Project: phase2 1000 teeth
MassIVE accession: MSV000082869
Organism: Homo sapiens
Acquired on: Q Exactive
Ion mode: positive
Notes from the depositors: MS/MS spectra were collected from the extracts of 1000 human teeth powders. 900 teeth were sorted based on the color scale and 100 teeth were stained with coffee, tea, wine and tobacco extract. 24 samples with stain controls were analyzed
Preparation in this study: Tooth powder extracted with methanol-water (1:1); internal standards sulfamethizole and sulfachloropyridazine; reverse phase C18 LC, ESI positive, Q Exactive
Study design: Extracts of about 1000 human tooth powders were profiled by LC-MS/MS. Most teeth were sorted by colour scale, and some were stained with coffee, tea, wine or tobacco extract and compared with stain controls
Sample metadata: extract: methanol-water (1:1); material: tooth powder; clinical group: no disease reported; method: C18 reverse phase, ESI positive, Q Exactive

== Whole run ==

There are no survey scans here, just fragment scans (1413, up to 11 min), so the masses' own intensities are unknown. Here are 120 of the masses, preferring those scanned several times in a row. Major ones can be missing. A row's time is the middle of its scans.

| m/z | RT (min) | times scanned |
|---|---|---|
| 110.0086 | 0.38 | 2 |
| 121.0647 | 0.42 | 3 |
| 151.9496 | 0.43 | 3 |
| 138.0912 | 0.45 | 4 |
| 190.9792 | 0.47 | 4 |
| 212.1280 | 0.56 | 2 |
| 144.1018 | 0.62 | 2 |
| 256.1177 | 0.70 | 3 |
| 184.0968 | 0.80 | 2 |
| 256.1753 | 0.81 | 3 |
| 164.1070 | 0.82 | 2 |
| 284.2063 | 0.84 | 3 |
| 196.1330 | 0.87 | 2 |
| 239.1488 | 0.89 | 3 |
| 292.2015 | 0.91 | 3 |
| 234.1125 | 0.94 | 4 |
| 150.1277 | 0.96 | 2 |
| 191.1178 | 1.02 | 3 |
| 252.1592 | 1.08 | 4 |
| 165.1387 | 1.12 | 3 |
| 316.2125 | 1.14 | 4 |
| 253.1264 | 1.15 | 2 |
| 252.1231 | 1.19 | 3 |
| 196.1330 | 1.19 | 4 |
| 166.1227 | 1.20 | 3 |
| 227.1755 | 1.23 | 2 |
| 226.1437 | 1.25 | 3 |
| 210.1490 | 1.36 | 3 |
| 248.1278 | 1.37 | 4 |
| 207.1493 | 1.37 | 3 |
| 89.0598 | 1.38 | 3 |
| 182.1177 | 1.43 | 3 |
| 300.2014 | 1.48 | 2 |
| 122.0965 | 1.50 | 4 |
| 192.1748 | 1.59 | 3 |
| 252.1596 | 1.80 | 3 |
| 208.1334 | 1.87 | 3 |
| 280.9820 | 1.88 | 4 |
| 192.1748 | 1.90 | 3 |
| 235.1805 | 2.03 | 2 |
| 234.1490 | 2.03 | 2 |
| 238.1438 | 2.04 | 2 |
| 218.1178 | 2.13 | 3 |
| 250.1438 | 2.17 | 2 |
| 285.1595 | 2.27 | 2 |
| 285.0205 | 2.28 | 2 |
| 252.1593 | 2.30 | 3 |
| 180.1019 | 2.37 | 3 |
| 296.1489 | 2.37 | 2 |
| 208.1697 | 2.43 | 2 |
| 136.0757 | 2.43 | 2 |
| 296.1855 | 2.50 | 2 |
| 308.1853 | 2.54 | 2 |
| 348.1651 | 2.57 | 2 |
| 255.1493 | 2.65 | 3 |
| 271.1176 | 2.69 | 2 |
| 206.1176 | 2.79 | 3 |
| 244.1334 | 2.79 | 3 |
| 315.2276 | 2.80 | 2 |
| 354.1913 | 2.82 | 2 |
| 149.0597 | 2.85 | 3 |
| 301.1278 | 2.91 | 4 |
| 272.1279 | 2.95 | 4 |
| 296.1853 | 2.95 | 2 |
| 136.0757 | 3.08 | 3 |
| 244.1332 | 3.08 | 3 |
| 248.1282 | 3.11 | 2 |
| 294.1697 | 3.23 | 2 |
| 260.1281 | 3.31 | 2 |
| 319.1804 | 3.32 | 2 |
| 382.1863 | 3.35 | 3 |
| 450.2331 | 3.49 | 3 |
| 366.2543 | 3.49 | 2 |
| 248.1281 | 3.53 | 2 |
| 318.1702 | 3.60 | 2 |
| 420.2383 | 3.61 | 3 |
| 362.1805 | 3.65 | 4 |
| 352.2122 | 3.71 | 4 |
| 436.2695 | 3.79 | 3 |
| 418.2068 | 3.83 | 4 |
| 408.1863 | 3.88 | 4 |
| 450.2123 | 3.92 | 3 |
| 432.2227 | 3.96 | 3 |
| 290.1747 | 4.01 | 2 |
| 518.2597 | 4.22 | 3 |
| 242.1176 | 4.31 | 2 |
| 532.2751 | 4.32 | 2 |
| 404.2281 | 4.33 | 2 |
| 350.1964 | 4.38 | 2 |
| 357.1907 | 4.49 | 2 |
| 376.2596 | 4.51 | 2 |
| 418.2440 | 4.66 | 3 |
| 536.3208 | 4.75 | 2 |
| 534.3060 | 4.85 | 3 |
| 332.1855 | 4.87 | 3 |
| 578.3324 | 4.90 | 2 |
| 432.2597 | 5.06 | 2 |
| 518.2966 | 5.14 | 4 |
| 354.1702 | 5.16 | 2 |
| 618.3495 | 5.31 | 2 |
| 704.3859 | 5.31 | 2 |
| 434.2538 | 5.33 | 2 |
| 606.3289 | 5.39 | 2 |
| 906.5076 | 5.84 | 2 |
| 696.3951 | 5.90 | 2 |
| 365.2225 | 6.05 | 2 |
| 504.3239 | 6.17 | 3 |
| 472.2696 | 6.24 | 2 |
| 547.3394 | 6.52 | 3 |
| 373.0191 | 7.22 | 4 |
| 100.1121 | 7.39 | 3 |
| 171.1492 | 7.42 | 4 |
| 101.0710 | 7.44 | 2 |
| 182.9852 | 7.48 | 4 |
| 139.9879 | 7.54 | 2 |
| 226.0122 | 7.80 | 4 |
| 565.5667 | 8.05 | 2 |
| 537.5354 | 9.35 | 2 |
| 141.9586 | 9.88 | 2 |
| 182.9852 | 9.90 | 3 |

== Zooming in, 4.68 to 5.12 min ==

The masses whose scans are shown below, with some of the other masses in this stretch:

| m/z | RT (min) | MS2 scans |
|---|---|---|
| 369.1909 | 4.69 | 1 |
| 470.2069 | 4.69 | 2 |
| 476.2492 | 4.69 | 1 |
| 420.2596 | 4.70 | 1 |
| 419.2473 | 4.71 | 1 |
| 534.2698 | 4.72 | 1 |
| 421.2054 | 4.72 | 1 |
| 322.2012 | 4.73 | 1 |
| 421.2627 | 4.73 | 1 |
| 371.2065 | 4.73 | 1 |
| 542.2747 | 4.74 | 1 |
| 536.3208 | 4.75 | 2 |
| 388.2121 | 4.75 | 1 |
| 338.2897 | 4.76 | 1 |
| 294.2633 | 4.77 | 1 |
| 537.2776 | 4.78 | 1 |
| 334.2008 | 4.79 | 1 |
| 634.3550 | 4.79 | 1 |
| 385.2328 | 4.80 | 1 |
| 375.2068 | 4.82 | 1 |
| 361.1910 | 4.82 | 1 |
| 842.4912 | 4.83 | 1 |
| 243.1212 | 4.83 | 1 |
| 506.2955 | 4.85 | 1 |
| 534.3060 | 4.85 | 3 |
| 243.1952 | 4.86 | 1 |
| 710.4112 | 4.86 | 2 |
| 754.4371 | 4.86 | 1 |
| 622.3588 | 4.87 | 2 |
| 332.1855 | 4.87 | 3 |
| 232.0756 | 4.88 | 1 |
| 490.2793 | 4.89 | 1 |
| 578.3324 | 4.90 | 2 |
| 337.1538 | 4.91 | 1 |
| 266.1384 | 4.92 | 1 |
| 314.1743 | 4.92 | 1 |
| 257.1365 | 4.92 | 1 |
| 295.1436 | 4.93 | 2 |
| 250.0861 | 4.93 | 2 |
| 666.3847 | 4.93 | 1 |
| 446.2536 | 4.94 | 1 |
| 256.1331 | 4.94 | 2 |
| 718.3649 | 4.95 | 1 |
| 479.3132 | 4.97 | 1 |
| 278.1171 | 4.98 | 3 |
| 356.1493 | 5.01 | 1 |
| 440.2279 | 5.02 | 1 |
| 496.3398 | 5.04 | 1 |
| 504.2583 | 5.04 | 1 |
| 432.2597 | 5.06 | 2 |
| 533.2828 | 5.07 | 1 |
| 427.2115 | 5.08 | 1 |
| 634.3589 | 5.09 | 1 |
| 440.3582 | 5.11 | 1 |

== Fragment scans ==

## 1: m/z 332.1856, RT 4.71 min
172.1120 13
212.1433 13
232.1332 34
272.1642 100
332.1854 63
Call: The ion is C19H26NO4+. Estimated probability 0.99.
Fragment ions: 332.1854 C19H26NO4+ precursor; 272.1642 C17H22NO2+ loss of C2H4O2; 232.1332 C14H18NO2+; 212.1433 C15H18N+; 172.1120 C12H14N+

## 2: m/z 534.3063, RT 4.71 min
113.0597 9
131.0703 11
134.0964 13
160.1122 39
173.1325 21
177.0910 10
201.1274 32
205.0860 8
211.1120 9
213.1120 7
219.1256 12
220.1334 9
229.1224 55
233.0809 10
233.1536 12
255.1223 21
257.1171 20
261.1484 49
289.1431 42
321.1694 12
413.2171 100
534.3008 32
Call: Ion formula probably C29H44NO8+. Estimated probability 0.82.
Fragment ions: 534.3008 C29H44NO8+ precursor; 413.2171 C21H33O8+; 321.1694 C18H25O5+; 289.1431 C17H21O4+; 261.1484 C16H21O3+; 257.1171 C16H17O3+; 255.1223 C13H19O5+; 233.1536 C15H21O2+; 233.0809 C13H13O4+; 229.1224 C15H17O2+; 220.1334 C13H18NO2+; 219.1256 C13H17NO2+•; 213.1120 C11H17O4+; 211.1120 C15H15O+; 205.0860 C12H13O3+; 201.1274 C14H17O+; 177.0910 C11H13O2+; 173.1325 C13H17+; 160.1122 C11H14N+; 134.0964 C9H12N+; 131.0703 C6H11O3+; 113.0597 C6H9O2+

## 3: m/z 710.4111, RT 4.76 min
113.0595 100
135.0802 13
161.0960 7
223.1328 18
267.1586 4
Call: Likely formula C37H56O12 ([M+NH4]+, ion C37H60NO12+). Estimated probability 0.80.
Fragment ions: 267.1586 C15H23O4+; 223.1328 C13H19O3+; 161.0960 C11H13O+; 135.0802 C9H11O+; 113.0595 C6H9O2+
Structure candidates for C37H56O12 [M+NH4]+, most likely first: C=C(C)C(=O)OCCOCCOCCOCCOCCOCCOCCOc1ccc(C(C)(C)c2ccc(OCCOCCO)cc2)cc1 (in silico): 0.13; C=C(C)C(=O)OCCOCCOCCOCCOCCOCCOc1ccc(C(C)(C)c2ccc(OCCOCCOCCO)cc2)cc1 (in silico): 0.04; none of these: 0.83

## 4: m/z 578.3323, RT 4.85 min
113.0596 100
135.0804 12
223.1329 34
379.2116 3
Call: Likely formula C31H44O9 ([M+NH4]+, ion C31H48NO9+). Estimated probability 0.89.
Fragment ions: 223.1329 C13H19O3+; 135.0804 C9H11O+; 113.0596 C6H9O2+
Structure candidates for C31H44O9 [M+NH4]+, most likely first: C=C(C)C(=O)OCCOCCOCCOCCOc1ccc(C(C)(C)c2ccc(OCCOCCO)cc2)cc1 (in silico): 0.18; none of these: 0.82

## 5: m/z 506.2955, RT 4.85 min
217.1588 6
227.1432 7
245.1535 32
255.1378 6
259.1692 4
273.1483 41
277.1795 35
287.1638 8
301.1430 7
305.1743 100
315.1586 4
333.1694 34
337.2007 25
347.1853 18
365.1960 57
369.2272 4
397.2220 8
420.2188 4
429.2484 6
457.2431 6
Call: Ion formula probably C24H44NO10+. A better scan would help confirm this. Some main peaks are unassigned, so the spectrum may be mixed.

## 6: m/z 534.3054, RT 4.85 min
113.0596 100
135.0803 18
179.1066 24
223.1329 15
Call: Likely formula C29H40O8 ([M+NH4]+, ion C29H44NO8+). Estimated probability 0.88. Class: Benzene and substituted derivatives.
Fragment ions: 223.1329 C13H19O3+; 179.1066 C11H15O2+; 135.0803 C9H11O+; 113.0596 C6H9O2+
Structure candidates for C29H40O8 [M+NH4]+, most likely first: C=C(C)C(=O)OCCOCCOCCOc1ccc(C(C)(C)c2ccc(OCCOCCO)cc2)cc1 (in silico): 0.15; none of these: 0.85

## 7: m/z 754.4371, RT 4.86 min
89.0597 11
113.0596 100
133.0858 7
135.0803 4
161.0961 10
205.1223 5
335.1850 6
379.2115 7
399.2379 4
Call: Likely formula C39H60O13 ([M+NH4]+, ion C39H64NO13+). Estimated probability 0.94.
Fragment ions: 379.2115 C21H31O6+; 335.1850 C19H27O5+; 205.1223 C13H17O2+; 161.0961 C11H13O+; 133.0858 C6H13O3+; 113.0596 C6H9O2+; 89.0597 C4H9O2+
Structure candidates for C39H60O13 [M+NH4]+, most likely first: C=C(C)C(=O)OCCOCCOCCOc1ccc(C(C)(C)c2ccc(OCCOCCOCCOCCOCCOCCOCCO)cc2)cc1 (in silico): 0.17; none of these: 0.83

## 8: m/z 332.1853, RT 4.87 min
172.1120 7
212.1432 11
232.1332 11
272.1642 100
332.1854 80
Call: The ion is C19H26NO4+. Estimated probability 0.99.
Fragment ions: 332.1854 C19H26NO4+ precursor; 272.1642 C17H22NO2+ loss of C2H4O2; 232.1332 C14H18NO2+; 212.1432 C15H18N+; 172.1120 C12H14N+

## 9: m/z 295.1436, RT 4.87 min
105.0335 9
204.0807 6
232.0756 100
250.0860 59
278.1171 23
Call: Neutral formula C18H15NO2 ([M+NH4]+); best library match Ethyl 2-cyano-3,3-diphenylacrylate, SMILES CCOC(=O)C(C#N)=C(c1ccccc1)c1ccccc1.
Fragment ions: 278.1171 C18H16NO2+ loss of NH3; 250.0860 C16H12NO2+ loss of C2H7N; 232.0756 C16H10NO+ (*C(=O)C(C#N)=C(c1ccccc1)c1ccccc1); 204.0807 C15H10N+ (*C(C#N)=C(c1ccccc1)c1ccccc1); 105.0335 C7H5O+

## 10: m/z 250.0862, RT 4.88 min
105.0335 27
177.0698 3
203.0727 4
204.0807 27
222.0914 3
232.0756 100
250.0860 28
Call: The ion is C16H12NO2+. Estimated probability 1.00.
Fragment ions: 250.0860 C16H12NO2+ precursor; 232.0756 C16H10NO+ loss of H2O; 204.0807 C15H10N+ loss of CH2O2; 105.0335 C7H5O+

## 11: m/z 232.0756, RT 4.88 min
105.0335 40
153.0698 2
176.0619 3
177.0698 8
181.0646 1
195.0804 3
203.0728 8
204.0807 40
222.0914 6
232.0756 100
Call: Likely 2-Cyano-3,3-diphenylacrylic acid, N#CC(C(=O)O)=C(c1ccccc1)c1ccccc1 (C16H11NO2, [M+H-H2O]+). Estimated probability 0.80.
Fragment ions: 232.0756 C16H10NO+ precursor; 204.0807 C15H10N+ loss of CO; 203.0728 C15H9N+•; 177.0698 C14H9+ loss of C2HNO; 105.0335 C7H5O+
Structure candidates for C16H11NO2 [M+H-H2O]+, most likely first: 2-Cyano-3,3-diphenylacrylic acid, N#CC(C(=O)O)=C(c1ccccc1)c1ccccc1: 0.80; none of these: 0.20

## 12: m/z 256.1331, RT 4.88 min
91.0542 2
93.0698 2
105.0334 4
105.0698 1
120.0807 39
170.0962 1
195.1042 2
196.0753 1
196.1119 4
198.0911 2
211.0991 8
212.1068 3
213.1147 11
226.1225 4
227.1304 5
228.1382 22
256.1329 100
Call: Likely formula C16H17NO2 ([M+H]+, ion C16H18NO2+). Estimated probability 0.99.
Fragment ions: 256.1329 C16H18NO2+ precursor; 228.1382 C15H18NO+ loss of CO; 227.1304 C15H17NO+•; 226.1225 C15H16NO+ loss of CH2O; 213.1147 C14H15NO+•; 212.1068 C14H14NO+ loss of C2H4O; 211.0991 C14H13NO+•; 198.0911 C13H12NO+ loss of C3H6O; 196.1119 C14H14N+ loss of C2H4O2; 120.0807 C8H10N+; 105.0334 C7H5O+; 93.0698 C7H9+; 91.0542 C7H7+

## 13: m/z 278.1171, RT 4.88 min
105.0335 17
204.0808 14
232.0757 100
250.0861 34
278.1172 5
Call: Ethyl 2-cyano-3,3-diphenylacrylate, C18H15NO2, [M+H]+, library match (level 2). SMILES CCOC(=O)C(C#N)=C(c1ccccc1)c1ccccc1.
Fragment ions: 278.1172 C18H16NO2+ precursor; 250.0861 C16H12NO2+ loss of C2H4; 232.0757 C16H10NO+ loss of C2H6O; 204.0808 C15H10N+ (*C(C#N)=C(c1ccccc1)c1ccccc1); 105.0335 C7H5O+

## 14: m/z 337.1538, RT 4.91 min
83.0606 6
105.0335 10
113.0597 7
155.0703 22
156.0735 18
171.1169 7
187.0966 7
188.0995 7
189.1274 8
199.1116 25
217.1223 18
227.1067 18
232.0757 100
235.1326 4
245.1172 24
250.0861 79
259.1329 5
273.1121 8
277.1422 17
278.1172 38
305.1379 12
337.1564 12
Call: Likely formula C20H20N2O3 ([M+H]+, ion C20H21N2O3+). Estimated probability 0.75.
Fragment ions: 337.1564 C20H21N2O3+ precursor; 278.1172 C18H16NO2+ loss of C2H5NO; 259.1329 C16H19O3+ loss of C4H2N2; 250.0861 C16H12NO2+ loss of C4H9NO; 245.1172 C15H17O3+ loss of C5H4N2; 232.0757 C16H10NO+; 227.1067 C15H15O2+; 217.1223 C14H17O2+; 199.1116 C14H15O+; 189.1274 C13H17O+; 171.1169 C13H15+; 155.0703 C8H11O3+; 113.0597 C6H9O2+; 105.0335 C7H5O+; 83.0606 C4H7N2+

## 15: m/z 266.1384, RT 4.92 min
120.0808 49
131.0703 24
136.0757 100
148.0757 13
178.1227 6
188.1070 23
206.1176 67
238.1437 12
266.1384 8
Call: The ion is C14H20NO4+. Estimated probability 1.00.
Fragment ions: 266.1384 C14H20NO4+ precursor; 238.1437 C13H20NO3+ loss of CO; 206.1176 C12H16NO2+ loss of C2H4O2; 188.1070 C12H14NO+ loss of C2H6O3; 178.1227 C11H16NO+ loss of C3H4O3; 148.0757 C9H10NO+; 136.0757 C8H10NO+; 131.0703 C6H11O3+; 120.0808 C8H10N+

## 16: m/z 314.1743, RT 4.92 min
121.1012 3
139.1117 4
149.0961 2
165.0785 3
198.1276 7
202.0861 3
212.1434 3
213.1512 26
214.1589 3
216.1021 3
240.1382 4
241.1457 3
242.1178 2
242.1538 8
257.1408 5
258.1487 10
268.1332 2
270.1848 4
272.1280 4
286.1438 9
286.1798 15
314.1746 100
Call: The ion is C19H24NO3+. Estimated probability 0.96.
Fragment ions: 314.1746 C19H24NO3+ precursor; 286.1798 C18H24NO2+ loss of CO; 286.1438 C17H20NO3+ loss of C2H4; 272.1280 C16H18NO3+ loss of C3H6; 270.1848 C18H24NO+ loss of CO2; 268.1332 C17H18NO2+ loss of C2H6O; 258.1487 C16H20NO2+ loss of C3H4O; 257.1408 C16H19NO2+•; 242.1538 C16H20NO+ loss of C3H4O2; 242.1178 C15H16NO2+ loss of C4H8O; 241.1457 C16H19NO+•; 240.1382 C16H18NO+ loss of C3H6O2; 216.1021 C13H14NO2+ loss of C6H10O; 214.1589 C15H20N+; 213.1512 C15H19N+•; 212.1434 C15H18N+; 202.0861 C12H12NO2+; 198.1276 C14H16N+; 165.0785 C9H11NO2+•; 149.0961 C10H13O+; 139.1117 C9H15O+; 121.1012 C9H13+

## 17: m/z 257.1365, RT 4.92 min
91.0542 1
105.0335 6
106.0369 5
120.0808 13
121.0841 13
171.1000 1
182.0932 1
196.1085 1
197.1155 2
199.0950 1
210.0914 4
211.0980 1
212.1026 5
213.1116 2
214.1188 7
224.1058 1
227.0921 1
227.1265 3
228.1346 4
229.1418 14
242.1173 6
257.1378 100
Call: The ion is C16H18NO2+. The selected precursor is its M+1 isotope peak.

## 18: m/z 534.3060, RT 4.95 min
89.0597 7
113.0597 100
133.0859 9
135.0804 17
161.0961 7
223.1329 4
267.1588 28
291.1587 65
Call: Likely formula C29H40O8 ([M+NH4]+, ion C29H44NO8+). Estimated probability 0.96. Class: Benzene and substituted derivatives.
Fragment ions: 291.1587 C17H23O4+; 267.1588 C15H23O4+; 161.0961 C11H13O+; 135.0804 C9H11O+; 113.0597 C6H9O2+
Structure candidates for C29H40O8 [M+NH4]+, most likely first: C=C(C)C(=O)OCCOCCOc1ccc(C(C)(C)c2ccc(OCCOCCOCCO)cc2)cc1 (in silico): 0.21; none of these: 0.79

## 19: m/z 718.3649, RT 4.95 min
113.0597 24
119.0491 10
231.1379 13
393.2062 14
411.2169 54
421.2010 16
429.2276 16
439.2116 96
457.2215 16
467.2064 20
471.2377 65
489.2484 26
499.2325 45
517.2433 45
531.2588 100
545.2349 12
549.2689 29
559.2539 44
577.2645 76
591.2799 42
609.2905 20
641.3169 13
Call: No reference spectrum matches. Formula candidates: C38H53N3NaO9+, score 0.15. By mass alone: 113.0597 C6H9O2+.

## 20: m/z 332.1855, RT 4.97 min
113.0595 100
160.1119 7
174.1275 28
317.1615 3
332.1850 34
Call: The ion is C19H26NO4+. Estimated probability 0.98.
Fragment ions: 332.1850 C19H26NO4+ precursor; 174.1275 C12H16N+; 160.1119 C11H14N+; 113.0595 C6H9O2+

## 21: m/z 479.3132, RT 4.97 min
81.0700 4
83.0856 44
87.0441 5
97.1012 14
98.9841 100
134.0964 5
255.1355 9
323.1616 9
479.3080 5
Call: Likely formula C24H47O7P ([M+H]+, ion C24H48O7P+). Estimated probability 0.88.
Fragment ions: 479.3080 C24H48O7P+ precursor; 323.1616 C14H28O6P+; 255.1355 C10H24O5P+; 98.9841 H4O4P+; 97.1012 C7H13+; 87.0441 C4H7O2+; 83.0856 C6H11+

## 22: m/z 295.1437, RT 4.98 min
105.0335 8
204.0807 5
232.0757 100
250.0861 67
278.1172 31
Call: Ethyl 2-cyano-3,3-diphenylacrylate, C18H15NO2, [M+NH4]+, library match (level 2). SMILES c1(C(=C(C#N)C(=O)OCC)c2ccccc2)ccccc1.
Fragment ions: 278.1172 C18H16NO2+ loss of NH3; 250.0861 C16H12NO2+ loss of C2H7N; 232.0757 C16H10NO+ (*C(=O)C(C#N)=C(c1ccccc1)c1ccccc1); 204.0807 C15H10N+ (*C(C#N)=C(c1ccccc1)c1ccccc1); 105.0335 C7H5O+

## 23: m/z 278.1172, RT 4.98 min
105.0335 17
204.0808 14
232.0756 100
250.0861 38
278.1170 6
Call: Putatively Ethyl 2-cyano-3,3-diphenylacrylate (C18H15NO2, [M+H]+): C(=O)(OCC)C(C#N)=C(c1ccccc1)c1ccccc1.
Fragment ions: 278.1170 C18H16NO2+ precursor; 250.0861 C16H12NO2+ loss of C2H4; 232.0756 C16H10NO+ loss of C2H6O; 204.0808 C15H10N+ (*C(C#N)=C(c1ccccc1)c1ccccc1); 105.0335 C7H5O+

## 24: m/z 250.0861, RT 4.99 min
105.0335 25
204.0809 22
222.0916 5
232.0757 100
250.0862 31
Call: Appears at about the same time as scan 11, and together they fit one molecule, C16H11NO2, as [M+H-H2O]+ there and [M+H]+ here. That would make the ion C16H12NO2+.
Fragment ions: 250.0862 C16H12NO2+ precursor; 232.0757 C16H10NO+ loss of H2O; 222.0916 C15H12NO+ loss of CO; 204.0809 C15H10N+ loss of CH2O2; 105.0335 C7H5O+

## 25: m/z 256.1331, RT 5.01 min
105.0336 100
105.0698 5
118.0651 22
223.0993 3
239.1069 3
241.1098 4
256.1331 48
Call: Likely formula C16H17NO2 ([M+H]+, ion C16H18NO2+). Estimated probability 0.88.
Fragment ions: 256.1331 C16H18NO2+ precursor; 118.0651 C8H8N+; 105.0698 C8H9+; 105.0336 C7H5O+

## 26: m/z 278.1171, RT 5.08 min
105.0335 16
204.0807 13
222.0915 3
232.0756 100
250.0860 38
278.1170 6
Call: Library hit: Ethyl 2-cyano-3,3-diphenylacrylate; C18H15NO2; [M+H]+; CCOC(=O)C(C#N)=C(c1ccccc1)c1ccccc1.
Fragment ions: 278.1170 C18H16NO2+ precursor; 250.0860 C16H12NO2+ loss of C2H4; 232.0756 C16H10NO+ loss of C2H6O; 222.0915 C15H12NO+ loss of C3H4O; 204.0807 C15H10N+ (*C(C#N)=C(c1ccccc1)c1ccccc1); 105.0335 C7H5O+

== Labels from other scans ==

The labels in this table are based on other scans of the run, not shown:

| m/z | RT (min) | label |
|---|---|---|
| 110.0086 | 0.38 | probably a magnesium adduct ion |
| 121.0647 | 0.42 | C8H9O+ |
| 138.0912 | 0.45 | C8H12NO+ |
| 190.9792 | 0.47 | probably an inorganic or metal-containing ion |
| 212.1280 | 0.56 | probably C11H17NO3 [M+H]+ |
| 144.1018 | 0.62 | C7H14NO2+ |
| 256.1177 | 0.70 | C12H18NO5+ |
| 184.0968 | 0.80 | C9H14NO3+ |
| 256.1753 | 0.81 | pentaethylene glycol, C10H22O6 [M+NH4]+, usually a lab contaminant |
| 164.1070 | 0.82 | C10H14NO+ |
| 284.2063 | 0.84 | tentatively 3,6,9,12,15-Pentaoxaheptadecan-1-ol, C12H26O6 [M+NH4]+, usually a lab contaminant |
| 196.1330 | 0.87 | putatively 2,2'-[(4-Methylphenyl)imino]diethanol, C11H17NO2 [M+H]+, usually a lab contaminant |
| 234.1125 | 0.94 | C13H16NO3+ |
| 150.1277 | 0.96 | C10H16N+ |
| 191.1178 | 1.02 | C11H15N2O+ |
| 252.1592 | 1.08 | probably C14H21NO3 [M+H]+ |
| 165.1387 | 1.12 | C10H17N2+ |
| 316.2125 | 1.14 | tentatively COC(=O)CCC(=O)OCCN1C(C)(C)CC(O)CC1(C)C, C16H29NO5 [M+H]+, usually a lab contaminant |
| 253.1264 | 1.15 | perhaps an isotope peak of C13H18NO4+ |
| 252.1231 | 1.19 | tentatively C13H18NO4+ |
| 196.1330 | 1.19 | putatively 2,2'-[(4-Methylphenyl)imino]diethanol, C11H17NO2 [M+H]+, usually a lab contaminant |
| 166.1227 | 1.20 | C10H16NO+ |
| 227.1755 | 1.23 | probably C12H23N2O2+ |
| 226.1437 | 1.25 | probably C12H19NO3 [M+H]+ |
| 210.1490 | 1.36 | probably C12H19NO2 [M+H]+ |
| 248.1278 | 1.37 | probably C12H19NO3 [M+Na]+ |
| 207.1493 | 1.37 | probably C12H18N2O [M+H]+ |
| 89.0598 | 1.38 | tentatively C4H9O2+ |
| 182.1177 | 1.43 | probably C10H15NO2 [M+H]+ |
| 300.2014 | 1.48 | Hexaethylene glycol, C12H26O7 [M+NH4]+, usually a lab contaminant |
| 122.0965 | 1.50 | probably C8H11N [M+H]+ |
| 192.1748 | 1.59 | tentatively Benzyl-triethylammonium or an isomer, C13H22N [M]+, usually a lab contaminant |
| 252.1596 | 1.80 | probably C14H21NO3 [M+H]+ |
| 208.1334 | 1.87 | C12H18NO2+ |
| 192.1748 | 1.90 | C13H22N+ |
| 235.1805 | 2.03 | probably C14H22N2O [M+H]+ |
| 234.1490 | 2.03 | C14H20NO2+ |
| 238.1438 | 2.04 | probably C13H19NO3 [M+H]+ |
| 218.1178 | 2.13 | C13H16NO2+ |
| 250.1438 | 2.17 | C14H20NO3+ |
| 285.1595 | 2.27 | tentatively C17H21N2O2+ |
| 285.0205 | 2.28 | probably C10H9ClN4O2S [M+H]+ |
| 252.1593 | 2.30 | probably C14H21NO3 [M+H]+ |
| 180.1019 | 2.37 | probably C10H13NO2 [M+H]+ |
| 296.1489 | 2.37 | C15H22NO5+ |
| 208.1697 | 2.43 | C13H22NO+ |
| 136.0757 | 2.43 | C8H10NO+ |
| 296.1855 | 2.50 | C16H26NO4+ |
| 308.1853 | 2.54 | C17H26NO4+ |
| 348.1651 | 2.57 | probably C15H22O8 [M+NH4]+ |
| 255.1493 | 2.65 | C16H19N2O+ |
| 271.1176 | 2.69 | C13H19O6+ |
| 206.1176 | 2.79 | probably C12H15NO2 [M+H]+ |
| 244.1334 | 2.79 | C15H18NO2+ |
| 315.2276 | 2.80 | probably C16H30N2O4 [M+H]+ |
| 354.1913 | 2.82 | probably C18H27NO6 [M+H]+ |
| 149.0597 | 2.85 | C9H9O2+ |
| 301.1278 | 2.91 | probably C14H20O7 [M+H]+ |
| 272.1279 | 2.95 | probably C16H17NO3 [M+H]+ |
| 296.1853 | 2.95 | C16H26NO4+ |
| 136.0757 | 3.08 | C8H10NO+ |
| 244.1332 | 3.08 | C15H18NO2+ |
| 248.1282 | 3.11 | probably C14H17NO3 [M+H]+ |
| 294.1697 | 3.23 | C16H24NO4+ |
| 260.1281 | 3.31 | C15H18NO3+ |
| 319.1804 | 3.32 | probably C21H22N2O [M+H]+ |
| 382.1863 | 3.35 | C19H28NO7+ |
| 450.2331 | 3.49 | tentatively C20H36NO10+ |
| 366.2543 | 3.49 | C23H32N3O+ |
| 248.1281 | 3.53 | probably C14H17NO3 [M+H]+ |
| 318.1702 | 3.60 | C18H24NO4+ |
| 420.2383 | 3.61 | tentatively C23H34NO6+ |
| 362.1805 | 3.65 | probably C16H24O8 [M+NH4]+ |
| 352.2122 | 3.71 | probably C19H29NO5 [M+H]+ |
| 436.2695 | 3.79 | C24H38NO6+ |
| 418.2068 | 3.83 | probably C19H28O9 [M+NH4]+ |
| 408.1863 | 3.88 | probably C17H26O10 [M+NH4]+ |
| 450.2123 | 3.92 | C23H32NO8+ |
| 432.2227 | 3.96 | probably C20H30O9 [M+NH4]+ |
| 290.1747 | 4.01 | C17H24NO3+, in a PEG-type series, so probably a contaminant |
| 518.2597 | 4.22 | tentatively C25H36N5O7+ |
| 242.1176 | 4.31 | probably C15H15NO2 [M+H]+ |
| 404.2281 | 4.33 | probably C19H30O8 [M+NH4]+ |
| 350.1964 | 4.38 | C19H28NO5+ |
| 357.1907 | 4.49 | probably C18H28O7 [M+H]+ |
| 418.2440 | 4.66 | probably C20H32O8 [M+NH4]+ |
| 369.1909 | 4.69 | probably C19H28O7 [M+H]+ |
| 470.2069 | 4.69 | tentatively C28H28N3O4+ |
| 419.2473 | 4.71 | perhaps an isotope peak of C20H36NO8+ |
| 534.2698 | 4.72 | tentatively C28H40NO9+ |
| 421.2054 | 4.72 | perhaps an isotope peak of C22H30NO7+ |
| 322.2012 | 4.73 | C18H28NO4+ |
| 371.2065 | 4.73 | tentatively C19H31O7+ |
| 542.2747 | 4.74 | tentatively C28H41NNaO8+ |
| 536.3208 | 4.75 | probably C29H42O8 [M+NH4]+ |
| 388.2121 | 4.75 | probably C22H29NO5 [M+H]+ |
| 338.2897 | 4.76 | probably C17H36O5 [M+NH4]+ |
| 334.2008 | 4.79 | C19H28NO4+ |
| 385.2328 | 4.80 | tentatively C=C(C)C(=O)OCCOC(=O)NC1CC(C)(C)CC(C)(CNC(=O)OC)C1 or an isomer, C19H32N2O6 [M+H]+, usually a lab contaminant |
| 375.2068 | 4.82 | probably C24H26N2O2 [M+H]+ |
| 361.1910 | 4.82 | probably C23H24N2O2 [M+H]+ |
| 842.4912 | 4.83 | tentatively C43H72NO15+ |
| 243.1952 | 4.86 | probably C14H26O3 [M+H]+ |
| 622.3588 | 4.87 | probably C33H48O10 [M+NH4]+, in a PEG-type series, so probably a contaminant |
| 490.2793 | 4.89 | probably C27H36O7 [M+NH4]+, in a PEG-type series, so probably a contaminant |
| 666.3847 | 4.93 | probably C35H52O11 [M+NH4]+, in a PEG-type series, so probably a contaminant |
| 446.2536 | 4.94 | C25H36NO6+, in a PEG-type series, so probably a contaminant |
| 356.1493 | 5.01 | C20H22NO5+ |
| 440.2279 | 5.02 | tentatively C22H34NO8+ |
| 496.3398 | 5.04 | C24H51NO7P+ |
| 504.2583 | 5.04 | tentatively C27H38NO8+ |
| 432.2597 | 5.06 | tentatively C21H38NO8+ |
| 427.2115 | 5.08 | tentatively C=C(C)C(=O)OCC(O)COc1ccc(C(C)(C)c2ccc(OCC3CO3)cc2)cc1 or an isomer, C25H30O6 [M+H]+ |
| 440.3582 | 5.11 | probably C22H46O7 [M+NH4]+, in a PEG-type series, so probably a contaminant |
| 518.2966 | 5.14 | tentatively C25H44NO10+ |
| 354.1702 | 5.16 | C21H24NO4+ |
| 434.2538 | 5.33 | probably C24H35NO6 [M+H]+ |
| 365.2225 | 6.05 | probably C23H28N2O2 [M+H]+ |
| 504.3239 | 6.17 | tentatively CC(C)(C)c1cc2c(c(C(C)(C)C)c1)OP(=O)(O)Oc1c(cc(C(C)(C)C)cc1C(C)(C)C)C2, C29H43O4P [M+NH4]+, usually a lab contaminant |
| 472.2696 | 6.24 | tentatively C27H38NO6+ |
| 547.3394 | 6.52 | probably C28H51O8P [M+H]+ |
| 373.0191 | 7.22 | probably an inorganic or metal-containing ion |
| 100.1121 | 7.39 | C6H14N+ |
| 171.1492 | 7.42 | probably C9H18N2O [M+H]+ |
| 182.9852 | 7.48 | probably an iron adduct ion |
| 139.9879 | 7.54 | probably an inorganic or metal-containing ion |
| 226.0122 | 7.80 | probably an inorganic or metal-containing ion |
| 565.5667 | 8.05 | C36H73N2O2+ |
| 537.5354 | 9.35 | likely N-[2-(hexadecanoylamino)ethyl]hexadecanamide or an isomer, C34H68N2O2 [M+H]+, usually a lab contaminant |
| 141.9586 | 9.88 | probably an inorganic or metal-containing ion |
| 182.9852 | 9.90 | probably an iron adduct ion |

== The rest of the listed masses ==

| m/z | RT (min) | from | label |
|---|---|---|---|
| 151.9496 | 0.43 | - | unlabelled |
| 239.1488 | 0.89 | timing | probably [M+H]+ of the molecule that gives 256.1753 (pentaethylene glycol), usually a lab contaminant |
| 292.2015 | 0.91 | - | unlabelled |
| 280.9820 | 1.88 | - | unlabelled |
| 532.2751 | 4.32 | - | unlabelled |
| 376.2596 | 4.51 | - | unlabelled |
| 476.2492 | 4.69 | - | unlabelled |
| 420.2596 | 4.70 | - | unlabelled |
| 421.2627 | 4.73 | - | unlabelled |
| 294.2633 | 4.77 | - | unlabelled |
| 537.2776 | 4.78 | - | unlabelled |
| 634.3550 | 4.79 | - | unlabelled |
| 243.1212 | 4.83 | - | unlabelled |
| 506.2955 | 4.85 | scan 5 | tentatively C24H44NO10+ (the spectrum may be mixed) |
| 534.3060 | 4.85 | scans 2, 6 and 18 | probably C29H40O8 [M+NH4]+, in a PEG-type series, so probably a contaminant |
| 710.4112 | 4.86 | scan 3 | probably C37H56O12 [M+NH4]+, in a PEG-type series, so probably a contaminant |
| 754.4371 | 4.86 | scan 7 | probably C39H60O13 [M+NH4]+, in a PEG-type series, so probably a contaminant |
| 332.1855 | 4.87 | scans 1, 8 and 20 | C19H26NO4+ |
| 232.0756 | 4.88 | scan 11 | likely 2-Cyano-3,3-diphenylacrylic acid, C16H11NO2 [M+H-H2O]+ |
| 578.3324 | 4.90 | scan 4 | probably C31H44O9 [M+NH4]+, in a PEG-type series, so probably a contaminant |
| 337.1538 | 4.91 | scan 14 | probably C20H20N2O3 [M+H]+ |
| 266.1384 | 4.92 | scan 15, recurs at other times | C14H20NO4+ (perhaps background, or a peak's tail) |
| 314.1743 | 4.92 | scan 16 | C19H24NO3+ |
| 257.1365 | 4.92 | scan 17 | perhaps an isotope peak of C16H18NO2+ |
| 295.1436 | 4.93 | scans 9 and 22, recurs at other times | putatively Ethyl 2-cyano-3,3-diphenylacrylate, C18H15NO2 [M+NH4]+ (perhaps background, or a peak's tail) |
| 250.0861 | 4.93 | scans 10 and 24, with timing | probably [M+H]+ of the molecule that gives 232.0756 (likely 2-Cyano-3,3-diphenylacrylic acid) |
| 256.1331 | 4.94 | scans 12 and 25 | probably C16H17NO2 [M+H]+ |
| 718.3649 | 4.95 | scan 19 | unlabelled |
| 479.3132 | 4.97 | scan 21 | probably C24H47O7P [M+H]+ |
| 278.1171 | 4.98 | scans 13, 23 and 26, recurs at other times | putatively Ethyl 2-cyano-3,3-diphenylacrylate, C18H15NO2 [M+H]+ (perhaps background, or a peak's tail) |
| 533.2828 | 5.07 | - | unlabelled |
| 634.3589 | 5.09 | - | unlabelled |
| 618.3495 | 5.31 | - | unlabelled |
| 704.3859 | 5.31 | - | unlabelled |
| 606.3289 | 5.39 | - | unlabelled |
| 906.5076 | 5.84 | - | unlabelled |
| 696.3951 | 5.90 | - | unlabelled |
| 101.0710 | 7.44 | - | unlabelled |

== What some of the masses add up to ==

- At 0.81 min, 2 masses probably come from one molecule, pentaethylene glycol (C10H22O6), usually a lab contaminant: 256.1753 [M+NH4]+ and 239.1488 [M+H]+.
- At 4.88 min, 2 masses probably come from one molecule, likely 2-Cyano-3,3-diphenylacrylic acid (C16H11NO2): 232.0756 [M+H-H2O]+ and 250.0861 [M+H]+.